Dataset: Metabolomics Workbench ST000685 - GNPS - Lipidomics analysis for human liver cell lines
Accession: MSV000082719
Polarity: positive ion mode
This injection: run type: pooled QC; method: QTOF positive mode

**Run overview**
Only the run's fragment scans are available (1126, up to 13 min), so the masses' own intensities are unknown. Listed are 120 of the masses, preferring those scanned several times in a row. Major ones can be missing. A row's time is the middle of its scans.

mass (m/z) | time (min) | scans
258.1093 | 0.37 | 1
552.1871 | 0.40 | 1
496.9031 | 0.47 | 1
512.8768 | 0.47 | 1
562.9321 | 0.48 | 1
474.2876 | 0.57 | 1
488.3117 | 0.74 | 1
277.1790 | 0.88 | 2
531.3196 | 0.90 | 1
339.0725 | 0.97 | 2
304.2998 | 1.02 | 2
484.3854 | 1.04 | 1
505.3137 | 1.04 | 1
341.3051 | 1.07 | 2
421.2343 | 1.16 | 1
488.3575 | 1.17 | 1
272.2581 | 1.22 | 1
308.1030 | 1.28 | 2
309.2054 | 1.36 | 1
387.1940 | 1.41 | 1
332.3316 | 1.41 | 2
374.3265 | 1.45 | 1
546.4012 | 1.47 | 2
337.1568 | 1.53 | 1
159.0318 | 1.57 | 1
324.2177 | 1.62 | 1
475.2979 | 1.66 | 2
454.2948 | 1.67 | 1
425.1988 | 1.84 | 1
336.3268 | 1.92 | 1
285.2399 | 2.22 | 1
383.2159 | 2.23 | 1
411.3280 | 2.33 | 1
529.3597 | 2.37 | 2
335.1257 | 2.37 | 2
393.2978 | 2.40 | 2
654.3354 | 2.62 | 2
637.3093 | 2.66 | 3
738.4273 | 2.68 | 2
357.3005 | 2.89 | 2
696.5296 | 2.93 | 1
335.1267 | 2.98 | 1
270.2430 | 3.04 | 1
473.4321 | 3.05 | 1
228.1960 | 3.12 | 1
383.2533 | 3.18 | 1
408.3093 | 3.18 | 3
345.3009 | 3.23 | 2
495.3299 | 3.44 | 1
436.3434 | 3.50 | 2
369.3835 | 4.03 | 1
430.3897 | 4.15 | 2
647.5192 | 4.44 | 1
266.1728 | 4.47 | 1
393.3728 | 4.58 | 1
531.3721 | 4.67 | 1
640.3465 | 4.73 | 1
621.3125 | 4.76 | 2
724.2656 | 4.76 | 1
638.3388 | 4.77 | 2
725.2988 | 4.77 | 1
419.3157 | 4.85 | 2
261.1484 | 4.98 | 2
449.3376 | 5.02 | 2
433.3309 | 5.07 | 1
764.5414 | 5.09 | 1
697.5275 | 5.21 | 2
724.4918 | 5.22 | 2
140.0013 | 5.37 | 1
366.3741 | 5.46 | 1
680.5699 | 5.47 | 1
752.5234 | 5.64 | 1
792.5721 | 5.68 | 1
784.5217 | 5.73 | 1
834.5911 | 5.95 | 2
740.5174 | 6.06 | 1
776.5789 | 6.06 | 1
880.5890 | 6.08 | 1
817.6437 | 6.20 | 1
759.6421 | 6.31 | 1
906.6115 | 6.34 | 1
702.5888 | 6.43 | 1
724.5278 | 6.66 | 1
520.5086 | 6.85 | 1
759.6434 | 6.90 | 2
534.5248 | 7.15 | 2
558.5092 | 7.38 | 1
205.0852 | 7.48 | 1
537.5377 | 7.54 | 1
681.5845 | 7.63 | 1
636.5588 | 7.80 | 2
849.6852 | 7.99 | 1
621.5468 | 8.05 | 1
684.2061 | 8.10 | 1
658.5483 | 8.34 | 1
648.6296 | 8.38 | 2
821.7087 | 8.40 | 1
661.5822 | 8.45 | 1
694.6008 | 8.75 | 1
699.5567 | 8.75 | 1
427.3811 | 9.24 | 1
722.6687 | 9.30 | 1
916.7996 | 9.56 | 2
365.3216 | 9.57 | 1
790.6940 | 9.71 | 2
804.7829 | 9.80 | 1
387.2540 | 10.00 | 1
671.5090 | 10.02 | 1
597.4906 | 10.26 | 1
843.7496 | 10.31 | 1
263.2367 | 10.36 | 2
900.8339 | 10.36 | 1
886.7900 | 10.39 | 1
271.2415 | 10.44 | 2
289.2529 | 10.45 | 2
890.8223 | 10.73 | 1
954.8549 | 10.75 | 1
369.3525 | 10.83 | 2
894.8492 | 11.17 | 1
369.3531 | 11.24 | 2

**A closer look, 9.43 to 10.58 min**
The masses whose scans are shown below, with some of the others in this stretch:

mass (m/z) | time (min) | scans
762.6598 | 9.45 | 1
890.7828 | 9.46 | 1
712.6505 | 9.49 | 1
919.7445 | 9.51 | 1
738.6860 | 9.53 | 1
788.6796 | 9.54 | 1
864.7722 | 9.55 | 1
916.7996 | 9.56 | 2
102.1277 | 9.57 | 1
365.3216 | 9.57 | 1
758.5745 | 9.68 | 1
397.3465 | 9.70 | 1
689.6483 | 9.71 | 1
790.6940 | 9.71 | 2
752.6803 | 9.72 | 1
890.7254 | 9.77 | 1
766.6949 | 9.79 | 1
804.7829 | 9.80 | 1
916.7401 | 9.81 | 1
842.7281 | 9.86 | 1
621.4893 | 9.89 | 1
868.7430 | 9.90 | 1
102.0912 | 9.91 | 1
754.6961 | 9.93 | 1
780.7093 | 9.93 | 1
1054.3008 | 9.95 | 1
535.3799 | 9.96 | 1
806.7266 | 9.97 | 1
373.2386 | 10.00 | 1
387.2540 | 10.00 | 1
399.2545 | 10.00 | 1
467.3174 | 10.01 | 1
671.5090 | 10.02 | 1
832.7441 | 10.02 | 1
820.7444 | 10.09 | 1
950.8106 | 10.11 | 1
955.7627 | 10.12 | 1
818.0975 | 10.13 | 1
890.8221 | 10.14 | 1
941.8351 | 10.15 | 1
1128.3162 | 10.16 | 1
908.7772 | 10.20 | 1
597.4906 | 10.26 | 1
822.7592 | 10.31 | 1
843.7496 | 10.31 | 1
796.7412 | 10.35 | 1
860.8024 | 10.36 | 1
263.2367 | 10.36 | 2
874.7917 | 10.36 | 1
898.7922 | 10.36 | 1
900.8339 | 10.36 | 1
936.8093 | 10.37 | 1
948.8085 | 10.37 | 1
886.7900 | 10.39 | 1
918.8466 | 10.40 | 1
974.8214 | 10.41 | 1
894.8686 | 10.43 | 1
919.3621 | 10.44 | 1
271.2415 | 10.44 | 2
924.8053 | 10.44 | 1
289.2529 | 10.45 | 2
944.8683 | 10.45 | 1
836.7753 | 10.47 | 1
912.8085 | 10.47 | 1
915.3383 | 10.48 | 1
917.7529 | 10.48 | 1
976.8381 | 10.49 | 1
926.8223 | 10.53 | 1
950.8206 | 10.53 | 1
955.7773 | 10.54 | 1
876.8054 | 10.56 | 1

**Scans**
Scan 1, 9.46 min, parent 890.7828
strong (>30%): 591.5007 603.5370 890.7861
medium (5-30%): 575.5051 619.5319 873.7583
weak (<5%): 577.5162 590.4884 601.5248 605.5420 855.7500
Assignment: Tentative composition C55H104NO7+.
Assigned peaks: 890.7861 = C55H104NO7+ precursor | 873.7583 = C55H101O7+ loss of NH3 | 619.5319 = C39H71O5+ | 603.5370 = C39H71O4+ | 591.5007 = C37H67O5+ | 575.5051 = C37H67O4+

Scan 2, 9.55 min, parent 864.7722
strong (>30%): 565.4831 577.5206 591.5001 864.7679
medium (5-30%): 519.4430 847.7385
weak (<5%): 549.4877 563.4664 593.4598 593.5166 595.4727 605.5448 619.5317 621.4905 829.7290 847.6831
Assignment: Ion C53H102NO7+, likely [M+NH4]+ of C53H98O7; structure open. Confidence 0.99.
Assigned peaks: 864.7679 = C53H102NO7+ precursor | 847.7385 = C53H99O7+ loss of NH3 | 619.5317 = C39H71O5+ | 591.5001 = C37H67O5+ | 577.5206 = C37H69O4+ | 565.4831 = C35H65O5+ | 549.4877 = C35H65O4+ | 519.4430 = C33H59O4+

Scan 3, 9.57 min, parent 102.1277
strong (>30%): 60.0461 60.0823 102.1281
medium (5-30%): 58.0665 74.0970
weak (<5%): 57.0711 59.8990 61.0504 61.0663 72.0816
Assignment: Tentative composition C6H16N+.

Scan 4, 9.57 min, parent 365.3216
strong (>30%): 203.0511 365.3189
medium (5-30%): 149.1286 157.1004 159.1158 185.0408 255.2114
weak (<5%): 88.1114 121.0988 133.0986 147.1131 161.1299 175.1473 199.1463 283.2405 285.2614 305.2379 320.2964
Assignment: Tentative composition C27H41+. Another ion of the same compound would help confirm this.

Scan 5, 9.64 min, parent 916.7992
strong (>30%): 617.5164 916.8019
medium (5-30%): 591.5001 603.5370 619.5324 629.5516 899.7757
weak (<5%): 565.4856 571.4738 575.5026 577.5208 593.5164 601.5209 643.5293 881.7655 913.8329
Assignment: Ion C57H106NO7+, likely [M+NH4]+ of C57H102O7; structure open. A better scan would help confirm this. Confidence 0.91.
Assigned peaks: 916.8019 = C57H106NO7+ precursor | 629.5516 = C41H73O4+ | 619.5324 = C39H71O5+ | 617.5164 = C39H69O5+ | 603.5370 = C39H71O4+ | 601.5209 = C39H69O4+ | 591.5001 = C37H67O5+

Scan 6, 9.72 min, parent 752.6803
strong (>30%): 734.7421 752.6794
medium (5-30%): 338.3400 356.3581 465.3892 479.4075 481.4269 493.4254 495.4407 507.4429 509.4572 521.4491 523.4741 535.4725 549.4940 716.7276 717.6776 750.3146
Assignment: Composition C46H90NO6+; not identified further. Confidence 1.00.
Assigned peaks: 752.6794 = C46H90NO6+ precursor | 535.4725 = C34H63O4+ | 523.4741 = C33H63O4+ | 509.4572 = C32H61O4+ | 507.4429 = C32H59O4+ | 495.4407 = C31H59O4+ | 493.4254 = C31H57O4+ | 481.4269 = C30H57O4+ | 479.4075 = C30H55O4+ | 465.3892 = C29H53O4+ | 338.3400 = C22H44NO+

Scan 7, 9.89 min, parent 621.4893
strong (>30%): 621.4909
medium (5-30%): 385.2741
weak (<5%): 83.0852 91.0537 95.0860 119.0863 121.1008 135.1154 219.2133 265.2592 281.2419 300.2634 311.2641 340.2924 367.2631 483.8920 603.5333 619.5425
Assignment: Small ions: 121.1008 C9H13+, 95.0860 C7H11+, 83.0852 C6H11+.

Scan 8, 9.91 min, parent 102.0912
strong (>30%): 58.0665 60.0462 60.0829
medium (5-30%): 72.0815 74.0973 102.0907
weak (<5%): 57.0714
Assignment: Tentative composition C5H12NO+.

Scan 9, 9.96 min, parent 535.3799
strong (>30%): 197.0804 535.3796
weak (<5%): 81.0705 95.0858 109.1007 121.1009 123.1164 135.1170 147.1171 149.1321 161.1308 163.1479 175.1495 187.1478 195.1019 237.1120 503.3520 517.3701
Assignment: Tentative composition C35H51O4+. Confidence 0.69.
Assigned peaks: 535.3796 = C35H51O4+ precursor | 517.3701 = C35H49O3+ loss of H2O | 503.3520 = C34H47O3+ loss of CH4O | 237.1120 = C13H17O4+ | 197.0804 = C10H13O4+ | 195.1019 = C11H15O3+ | 187.1478 = C14H19+ | 163.1479 = C12H19+ | 161.1308 = C12H17+ | 149.1321 = C11H17+ | 147.1171 = C11H15+ | 135.1170 = C10H15+ | 123.1164 = C9H15+ | 121.1009 = C9H13+ | 109.1007 = C8H13+ | 95.0858 = C7H11+ | 81.0705 = C6H9+

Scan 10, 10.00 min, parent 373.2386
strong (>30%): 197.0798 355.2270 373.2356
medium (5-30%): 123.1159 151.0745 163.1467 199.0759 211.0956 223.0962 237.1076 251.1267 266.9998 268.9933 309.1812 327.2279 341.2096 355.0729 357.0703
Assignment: Tentative composition C23H33O4+. Confidence 0.84.
Assigned peaks: 373.2356 = C23H33O4+ precursor | 355.2270 = C23H31O3+ loss of H2O | 341.2096 = C22H29O3+ loss of CH4O | 327.2279 = C22H31O2+ loss of CH2O2 | 309.1812 = C21H25O2+ | 251.1267 = C14H19O4+ loss of C9H14 | 223.0962 = C12H15O4+ loss of C11H18 | 211.0956 = C11H15O4+ loss of C12H18 | 199.0759 = C13H11O2+ loss of C10H22O2 | 197.0798 = C10H13O4+ loss of C13H20 | 163.1467 = C12H19+ | 151.0745 = C9H11O2+ | 123.1159 = C9H15+

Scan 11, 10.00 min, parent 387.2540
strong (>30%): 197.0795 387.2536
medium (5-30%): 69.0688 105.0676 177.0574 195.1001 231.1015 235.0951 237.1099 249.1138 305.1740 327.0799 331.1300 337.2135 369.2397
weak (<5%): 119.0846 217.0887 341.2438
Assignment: Tentative composition C24H35O4+. Confidence 0.75.
Assigned peaks: 387.2536 = C24H35O4+ precursor | 369.2397 = C24H33O3+ loss of H2O | 341.2438 = C23H33O2+ loss of CH2O2 | 337.2135 = C23H29O2+ | 305.1740 = C18H25O4+ loss of C6H10 | 237.1099 = C13H17O4+ loss of C11H18 | 235.0951 = C13H15O4+ loss of C11H20 | 231.1015 = C14H15O3+ loss of C10H20O | 197.0795 = C10H13O4+ loss of C14H22 | 195.1001 = C11H15O3+ loss of C13H20O | 119.0846 = C9H11+ | 69.0688 = C5H9+

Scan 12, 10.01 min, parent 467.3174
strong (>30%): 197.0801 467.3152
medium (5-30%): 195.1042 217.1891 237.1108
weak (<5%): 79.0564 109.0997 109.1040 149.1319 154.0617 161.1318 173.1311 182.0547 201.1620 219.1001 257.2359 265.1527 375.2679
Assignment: Not annotated.

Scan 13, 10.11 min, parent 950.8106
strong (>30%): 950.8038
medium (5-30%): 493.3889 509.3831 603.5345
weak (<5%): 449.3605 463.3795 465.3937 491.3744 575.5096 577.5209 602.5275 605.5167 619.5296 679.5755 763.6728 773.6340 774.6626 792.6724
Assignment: Tentative composition C61H106NO6+.

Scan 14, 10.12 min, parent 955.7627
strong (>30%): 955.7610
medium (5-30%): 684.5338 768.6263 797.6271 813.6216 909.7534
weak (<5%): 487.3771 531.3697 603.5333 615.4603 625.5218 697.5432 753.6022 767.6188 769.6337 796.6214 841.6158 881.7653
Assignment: Mass differences fit CH2O2 to 909.7534.

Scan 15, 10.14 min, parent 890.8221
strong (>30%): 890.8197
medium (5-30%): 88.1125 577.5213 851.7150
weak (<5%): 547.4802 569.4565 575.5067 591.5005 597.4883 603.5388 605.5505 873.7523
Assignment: Tentative composition C56H108NO6+. Confidence 0.85.
Assigned peaks: 890.8197 = C56H108NO6+ precursor | 605.5505 = C39H73O4+ | 591.5005 = C37H67O5+ | 577.5213 = C37H69O4+ | 575.5067 = C37H67O4+

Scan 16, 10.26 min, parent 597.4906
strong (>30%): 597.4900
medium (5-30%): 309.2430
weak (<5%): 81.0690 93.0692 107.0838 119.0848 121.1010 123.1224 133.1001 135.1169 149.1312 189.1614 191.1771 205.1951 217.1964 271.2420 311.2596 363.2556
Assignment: Candidate ion formulas, none certain: C39H65O4+, score 0.60. If right, neutral C39H64O4, [M+H]+. Assuming C39H65O4+: fragment formulas: 311.2596 C19H35O3+, 309.2430 C19H33O3+, 271.2420 C20H31+, 217.1964 C16H25+, 205.1951 C15H25+, 191.1771 C14H23+, 189.1614 C14H21+, 149.1312 C11H17+, 135.1169 C10H15+, 133.1001 C10H13+, 121.1010 C9H13+, 119.0848 C9H11+, 107.0838 C8H11+, 93.0692 C7H9+, 81.0690 C6H9+.

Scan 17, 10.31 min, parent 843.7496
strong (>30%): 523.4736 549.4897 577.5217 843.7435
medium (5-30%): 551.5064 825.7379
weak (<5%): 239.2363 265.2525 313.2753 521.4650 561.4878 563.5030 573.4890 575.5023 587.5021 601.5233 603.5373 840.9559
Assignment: Tentative composition C54H99O6+.
Assigned peaks: 843.7435 = C54H99O6+ precursor | 825.7379 = C54H97O5+ loss of H2O | 603.5373 = C39H71O4+ | 587.5021 = C38H67O4+ | 577.5217 = C37H69O4+ | 575.5023 = C37H67O4+ | 573.4890 = C37H65O4+ | 563.5030 = C36H67O4+ | 561.4878 = C36H65O4+ | 551.5064 = C35H67O4+ | 549.4897 = C35H65O4+ | 523.4736 = C33H63O4+ | 313.2753 = C19H37O3+ | 265.2525 = C18H33O+ | 239.2363 = C16H31O+

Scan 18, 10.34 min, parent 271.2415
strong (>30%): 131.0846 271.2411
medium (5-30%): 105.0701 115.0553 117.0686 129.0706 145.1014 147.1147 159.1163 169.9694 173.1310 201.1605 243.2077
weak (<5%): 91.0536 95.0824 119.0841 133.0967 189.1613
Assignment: Tentative composition C20H31+. Confidence 0.80.
Assigned peaks: 271.2411 = C20H31+ precursor | 243.2077 = C18H27+ loss of C2H4 | 189.1613 = C14H21+ loss of C6H10 | 173.1310 = C13H17+ loss of C7H14 | 159.1163 = C12H15+ loss of C8H16 | 145.1014 = C11H13+ loss of C9H18 | 131.0846 = C10H11+ loss of C10H20 | 129.0706 = C10H9+ loss of C10H22 | 119.0841 = C9H11+ loss of C11H20 | 117.0686 = C9H9+ loss of C11H22 | 115.0553 = C9H7+ loss of C11H24 | 105.0701 = C8H9+ loss of C12H22 | 91.0536 = C7H7+ loss of C13H24

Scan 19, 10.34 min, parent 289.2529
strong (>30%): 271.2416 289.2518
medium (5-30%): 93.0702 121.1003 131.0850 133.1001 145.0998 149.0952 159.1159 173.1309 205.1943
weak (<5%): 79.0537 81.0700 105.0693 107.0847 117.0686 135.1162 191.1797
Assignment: Composition C20H33O+; not identified further. Confidence 1.00.
Assigned peaks: 289.2518 = C20H33O+ precursor | 271.2416 = C20H31+ loss of H2O | 205.1943 = C15H25+ loss of C5H8O | 191.1797 = C14H23+ loss of C6H10O | 173.1309 = C13H17+ loss of C7H16O | 159.1159 = C12H15+ loss of C8H18O | 149.0952 = C10H13O+ loss of C10H20 | 145.0998 = C11H13+ loss of C9H20O | 135.1162 = C10H15+ loss of C10H18O | 133.1001 = C10H13+ loss of C10H20O | 131.0850 = C10H11+ loss of C10H22O | 121.1003 = C9H13+ loss of C11H20O | 117.0686 = C9H9+ loss of C11H24O | 107.0847 = C8H11+ loss of C12H22O | 105.0693 = C8H9+ loss of C12H24O | 93.0702 = C7H9+ loss of C13H24O | 81.0700 = C6H9+ | 79.0537 = C6H7+

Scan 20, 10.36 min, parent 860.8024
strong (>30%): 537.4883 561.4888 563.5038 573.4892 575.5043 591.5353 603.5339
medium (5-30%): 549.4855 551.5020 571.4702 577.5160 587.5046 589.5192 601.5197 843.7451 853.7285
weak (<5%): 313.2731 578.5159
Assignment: Tentative composition C55H106NO5+.
Assigned peaks: 603.5339 = C39H71O4+ | 591.5353 = C38H71O4+ | 589.5192 = C38H69O4+ | 578.5159 = C36H68NO4+ | 577.5160 = C37H69O4+ | 575.5043 = C37H67O4+ | 563.5038 = C36H67O4+ | 561.4888 = C36H65O4+ | 551.5020 = C35H67O4+ | 549.4855 = C35H65O4+ | 537.4883 = C34H65O4+ | 313.2731 = C19H37O3+

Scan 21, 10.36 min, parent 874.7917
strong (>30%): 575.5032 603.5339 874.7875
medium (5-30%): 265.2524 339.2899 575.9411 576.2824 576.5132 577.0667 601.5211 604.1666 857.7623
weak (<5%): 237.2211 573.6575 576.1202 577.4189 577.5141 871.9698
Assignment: triacylglycerol; TG 52:3; C55H100O6; [M+NH4]+.
Assigned peaks: 874.7875 = C55H104NO6+ precursor | 857.7623 = C55H101O6+ loss of NH3 | 603.5339 = C39H71O4+ | 601.5211 = C39H69O4+ | 577.5141 = C37H69O4+ | 576.5132 = C33H70NO6+ | 575.5032 = C37H67O4+ | 339.2899 = C21H39O3+ | 265.2524 = C18H33O+ | 237.2211 = C16H29O+

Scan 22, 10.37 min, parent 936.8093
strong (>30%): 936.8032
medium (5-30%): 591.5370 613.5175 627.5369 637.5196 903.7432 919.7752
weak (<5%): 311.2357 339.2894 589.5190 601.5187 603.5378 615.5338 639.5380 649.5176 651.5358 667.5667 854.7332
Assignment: Lipid: TG 57:7 (C60H102O6, [M+NH4]+).
Assigned peaks: 936.8032 = C60H106NO6+ precursor | 919.7752 = C60H103O6+ loss of NH3 | 854.7332 = C58H96NO3+ | 667.5667 = C44H75O4+ | 651.5358 = C43H71O4+ | 649.5176 = C43H69O4+ | 639.5380 = C42H71O4+ | 637.5196 = C42H69O4+ | 627.5369 = C41H71O4+ | 615.5338 = C40H71O4+ | 613.5175 = C40H69O4+ | 603.5378 = C39H71O4+ | 601.5187 = C39H69O4+ | 591.5370 = C38H71O4+ | 589.5190 = C38H69O4+ | 339.2894 = C21H39O3+ | 311.2357 = C22H31O+

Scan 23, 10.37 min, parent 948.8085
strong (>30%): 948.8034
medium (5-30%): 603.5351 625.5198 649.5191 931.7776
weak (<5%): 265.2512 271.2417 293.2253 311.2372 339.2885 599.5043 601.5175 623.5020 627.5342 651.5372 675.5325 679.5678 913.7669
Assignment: triacylglycerol; TG 58:8; C61H102O6; [M+NH4]+. Sum composition; the individual chains are not resolved.
Assigned peaks: 948.8034 = C61H106NO6+ precursor | 931.7776 = C61H103O6+ loss of NH3 | 679.5678 = C45H75O4+ | 675.5325 = C45H71O4+ | 651.5372 = C43H71O4+ | 649.5191 = C43H69O4+ | 627.5342 = C41H71O4+ | 625.5198 = C41H69O4+ | 623.5020 = C41H67O4+ | 603.5351 = C39H71O4+ | 601.5175 = C39H69O4+ | 339.2885 = C21H39O3+ | 311.2372 = C22H31O+

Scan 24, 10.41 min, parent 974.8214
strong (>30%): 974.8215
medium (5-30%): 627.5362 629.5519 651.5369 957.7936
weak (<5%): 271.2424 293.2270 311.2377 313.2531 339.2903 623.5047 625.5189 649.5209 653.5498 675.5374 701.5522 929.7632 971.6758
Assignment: triacylglycerol; TG 60:9; C63H104O6; [M+NH4]+.
Assigned peaks: 974.8215 = C63H108NO6+ precursor | 957.7936 = C63H105O6+ loss of NH3 | 929.7632 = C61H101O6+ loss of C2H7N | 701.5522 = C47H73O4+ | 675.5374 = C45H71O4+ | 653.5498 = C43H73O4+ | 651.5369 = C43H71O4+ | 649.5209 = C43H69O4+ | 629.5519 = C41H73O4+ | 627.5362 = C41H71O4+ | 625.5189 = C41H69O4+ | 623.5047 = C41H67O4+ | 339.2903 = C21H39O3+ | 313.2531 = C22H33O+ | 311.2377 = C22H31O+ | 293.2270 = C22H29+ | 271.2424 = C20H31+

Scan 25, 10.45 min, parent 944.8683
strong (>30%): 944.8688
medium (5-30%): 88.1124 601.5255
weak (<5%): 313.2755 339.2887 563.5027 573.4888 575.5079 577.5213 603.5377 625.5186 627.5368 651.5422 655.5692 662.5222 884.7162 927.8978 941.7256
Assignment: Tentative composition C60H114NO6+. Confidence 0.82.
Assigned peaks: 944.8688 = C60H114NO6+ precursor | 603.5377 = C39H71O4+ | 577.5213 = C37H69O4+ | 573.4888 = C37H65O4+ | 563.5027 = C36H67O4+ | 339.2887 = C21H39O3+

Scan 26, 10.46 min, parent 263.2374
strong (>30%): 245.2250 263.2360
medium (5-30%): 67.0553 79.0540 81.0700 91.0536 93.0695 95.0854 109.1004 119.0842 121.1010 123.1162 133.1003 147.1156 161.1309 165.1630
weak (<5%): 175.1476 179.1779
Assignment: Composition C18H31O+; not identified further. Confidence 1.00.
Assigned peaks: 263.2360 = C18H31O+ precursor | 245.2250 = C18H29+ loss of H2O | 179.1779 = C13H23+ loss of C5H8O | 175.1476 = C13H19+ loss of C5H12O | 165.1630 = C12H21+ loss of C6H10O | 161.1309 = C12H17+ loss of C6H14O | 147.1156 = C11H15+ loss of C7H16O | 133.1003 = C10H13+ loss of C8H18O | 123.1162 = C9H15+ loss of C9H16O | 121.1010 = C9H13+ loss of C9H18O | 119.0842 = C9H11+ loss of C9H20O | 109.1004 = C8H13+ loss of C10H18O | 95.0854 = C7H11+ loss of C11H20O | 93.0695 = C7H9+ loss of C11H22O | 91.0536 = C7H7+ loss of C11H24O | 81.0700 = C6H9+ loss of C12H22O | 79.0540 = C6H7+ loss of C12H24O | 67.0553 = C5H7+ loss of C13H24O

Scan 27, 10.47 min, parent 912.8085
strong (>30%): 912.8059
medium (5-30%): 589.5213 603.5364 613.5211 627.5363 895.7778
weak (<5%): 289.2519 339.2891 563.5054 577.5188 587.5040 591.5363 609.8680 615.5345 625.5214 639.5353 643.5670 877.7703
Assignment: triacylglycerol; TG 55:5; C58H102O6; [M+NH4]+.
Assigned peaks: 912.8059 = C58H106NO6+ precursor | 895.7778 = C58H103O6+ loss of NH3 | 643.5670 = C42H75O4+ | 639.5353 = C42H71O4+ | 627.5363 = C41H71O4+ | 625.5214 = C41H69O4+ | 615.5345 = C40H71O4+ | 613.5211 = C40H69O4+ | 603.5364 = C39H71O4+ | 591.5363 = C38H71O4+ | 589.5213 = C38H69O4+ | 587.5040 = C38H67O4+ | 577.5188 = C37H69O4+ | 563.5054 = C36H67O4+ | 339.2891 = C21H39O3+ | 289.2519 = C20H33O+

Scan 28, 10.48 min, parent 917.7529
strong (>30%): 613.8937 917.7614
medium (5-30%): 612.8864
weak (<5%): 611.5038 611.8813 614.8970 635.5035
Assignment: Composition C58H102NaO6+; not identified further. Another ion of the same compound would help confirm this.

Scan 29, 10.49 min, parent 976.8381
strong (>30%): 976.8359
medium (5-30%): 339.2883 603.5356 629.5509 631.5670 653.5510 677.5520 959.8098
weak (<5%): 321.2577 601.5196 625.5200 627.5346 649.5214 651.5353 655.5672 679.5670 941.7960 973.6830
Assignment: triacylglycerol; TG 60:8; C63H106O6; [M+NH4]+.
Assigned peaks: 976.8359 = C63H110NO6+ precursor | 959.8098 = C63H107O6+ loss of NH3 | 941.7960 = C63H105O5+ loss of H2O + NH3 | 679.5670 = C45H75O4+ | 677.5520 = C45H73O4+ | 655.5672 = C43H75O4+ | 653.5510 = C43H73O4+ | 651.5353 = C43H71O4+ | 649.5214 = C43H69O4+ | 631.5670 = C41H75O4+ | 629.5509 = C41H73O4+ | 627.5346 = C41H71O4+ | 625.5200 = C41H69O4+ | 603.5356 = C39H71O4+ | 601.5196 = C39H69O4+ | 339.2883 = C21H39O3+ | 321.2577 = C24H33+

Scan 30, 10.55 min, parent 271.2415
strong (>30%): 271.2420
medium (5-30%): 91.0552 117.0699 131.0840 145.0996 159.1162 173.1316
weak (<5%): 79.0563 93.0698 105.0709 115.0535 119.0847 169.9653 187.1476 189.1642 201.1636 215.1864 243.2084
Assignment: Composition C20H31+; not identified further. Confidence 1.00.
Assigned peaks: 271.2420 = C20H31+ precursor | 243.2084 = C18H27+ loss of C2H4 | 201.1636 = C15H21+ loss of C5H10 | 189.1642 = C14H21+ loss of C6H10 | 187.1476 = C14H19+ loss of C6H12 | 173.1316 = C13H17+ loss of C7H14 | 159.1162 = C12H15+ loss of C8H16 | 145.0996 = C11H13+ loss of C9H18 | 131.0840 = C10H11+ loss of C10H20 | 119.0847 = C9H11+ loss of C11H20 | 117.0699 = C9H9+ loss of C11H22 | 115.0535 = C9H7+ loss of C11H24 | 105.0709 = C8H9+ loss of C12H22 | 93.0698 = C7H9+ loss of C13H22 | 91.0552 = C7H7+ loss of C13H24

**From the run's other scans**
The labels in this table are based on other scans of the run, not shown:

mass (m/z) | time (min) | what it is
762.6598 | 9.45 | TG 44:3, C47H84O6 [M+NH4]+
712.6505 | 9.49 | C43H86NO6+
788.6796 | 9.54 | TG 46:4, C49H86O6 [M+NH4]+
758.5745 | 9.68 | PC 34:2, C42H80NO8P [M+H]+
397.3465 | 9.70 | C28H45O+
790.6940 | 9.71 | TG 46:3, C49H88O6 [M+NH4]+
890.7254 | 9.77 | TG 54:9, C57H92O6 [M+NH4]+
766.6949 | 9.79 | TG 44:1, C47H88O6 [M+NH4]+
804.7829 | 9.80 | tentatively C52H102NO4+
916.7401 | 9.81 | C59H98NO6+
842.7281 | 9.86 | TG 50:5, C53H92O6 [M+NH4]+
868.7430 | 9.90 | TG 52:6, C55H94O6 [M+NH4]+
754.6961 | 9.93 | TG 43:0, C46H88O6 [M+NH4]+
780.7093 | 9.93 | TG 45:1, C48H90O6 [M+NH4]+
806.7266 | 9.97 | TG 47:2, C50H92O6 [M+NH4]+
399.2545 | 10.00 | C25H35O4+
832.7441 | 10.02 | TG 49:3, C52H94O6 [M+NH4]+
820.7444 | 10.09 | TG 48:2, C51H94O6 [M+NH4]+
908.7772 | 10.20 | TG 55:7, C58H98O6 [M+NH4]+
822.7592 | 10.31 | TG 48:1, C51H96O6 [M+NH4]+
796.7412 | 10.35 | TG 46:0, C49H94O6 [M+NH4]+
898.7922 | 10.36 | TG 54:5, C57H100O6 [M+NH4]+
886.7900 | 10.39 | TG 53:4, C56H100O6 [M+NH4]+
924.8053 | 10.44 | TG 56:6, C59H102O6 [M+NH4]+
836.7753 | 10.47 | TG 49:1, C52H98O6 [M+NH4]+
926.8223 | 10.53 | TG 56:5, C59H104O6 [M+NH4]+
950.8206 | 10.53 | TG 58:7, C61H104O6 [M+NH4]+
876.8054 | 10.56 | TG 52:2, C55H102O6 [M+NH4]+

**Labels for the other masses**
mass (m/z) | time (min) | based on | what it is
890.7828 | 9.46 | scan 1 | tentatively C55H104NO7+
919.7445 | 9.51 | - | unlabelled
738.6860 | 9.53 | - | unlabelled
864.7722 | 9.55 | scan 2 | probably C53H98O7 [M+NH4]+
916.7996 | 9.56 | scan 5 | probably C57H102O7 [M+NH4]+
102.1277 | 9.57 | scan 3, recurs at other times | tentatively C6H16N+ (perhaps background, or a peak's tail)
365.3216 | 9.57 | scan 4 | tentatively C27H41+
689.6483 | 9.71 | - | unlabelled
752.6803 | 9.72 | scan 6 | C46H90NO6+
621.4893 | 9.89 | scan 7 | unlabelled
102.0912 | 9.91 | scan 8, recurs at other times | tentatively C5H12NO+ (perhaps background, or a peak's tail)
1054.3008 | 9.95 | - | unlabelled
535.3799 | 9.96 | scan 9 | tentatively C35H51O4+
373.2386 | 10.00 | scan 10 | tentatively C23H33O4+
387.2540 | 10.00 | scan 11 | tentatively C24H35O4+
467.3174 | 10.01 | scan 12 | unlabelled
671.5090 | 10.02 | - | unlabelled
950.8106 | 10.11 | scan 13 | perhaps an isotope peak of C61H106NO6+
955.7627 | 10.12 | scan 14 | unlabelled
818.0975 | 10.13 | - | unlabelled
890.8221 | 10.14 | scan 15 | tentatively C56H108NO6+
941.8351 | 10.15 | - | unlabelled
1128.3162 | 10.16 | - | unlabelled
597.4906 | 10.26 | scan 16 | unlabelled
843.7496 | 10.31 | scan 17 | tentatively C54H99O6+
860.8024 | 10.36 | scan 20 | tentatively C55H106NO5+
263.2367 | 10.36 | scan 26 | C18H31O+
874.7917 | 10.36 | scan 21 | TG 52:3, C55H100O6 [M+NH4]+
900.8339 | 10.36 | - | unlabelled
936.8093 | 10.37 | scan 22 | TG 57:7, C60H102O6 [M+NH4]+
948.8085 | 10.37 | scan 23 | TG 58:8, C61H102O6 [M+NH4]+
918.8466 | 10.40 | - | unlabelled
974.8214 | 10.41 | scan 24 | TG 60:9, C63H104O6 [M+NH4]+
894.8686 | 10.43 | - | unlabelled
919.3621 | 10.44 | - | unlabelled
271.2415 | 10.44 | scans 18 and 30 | tentatively C20H31+
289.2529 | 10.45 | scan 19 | C20H33O+
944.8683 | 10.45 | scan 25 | tentatively C60H114NO6+
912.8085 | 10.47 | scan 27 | TG 55:5, C58H102O6 [M+NH4]+
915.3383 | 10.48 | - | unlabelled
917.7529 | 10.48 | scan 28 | probably C58H102NaO6+
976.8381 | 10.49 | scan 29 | TG 60:8, C63H106O6 [M+NH4]+
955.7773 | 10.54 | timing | probably [M+Na]+ of the molecule that gives 950.8206 (TG 58:7)

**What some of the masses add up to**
- At 10.53 min, 2 masses probably come from one molecule, TG 58:7 (C61H104O6): 950.8206 [M+NH4]+ and 955.7773 [M+Na]+.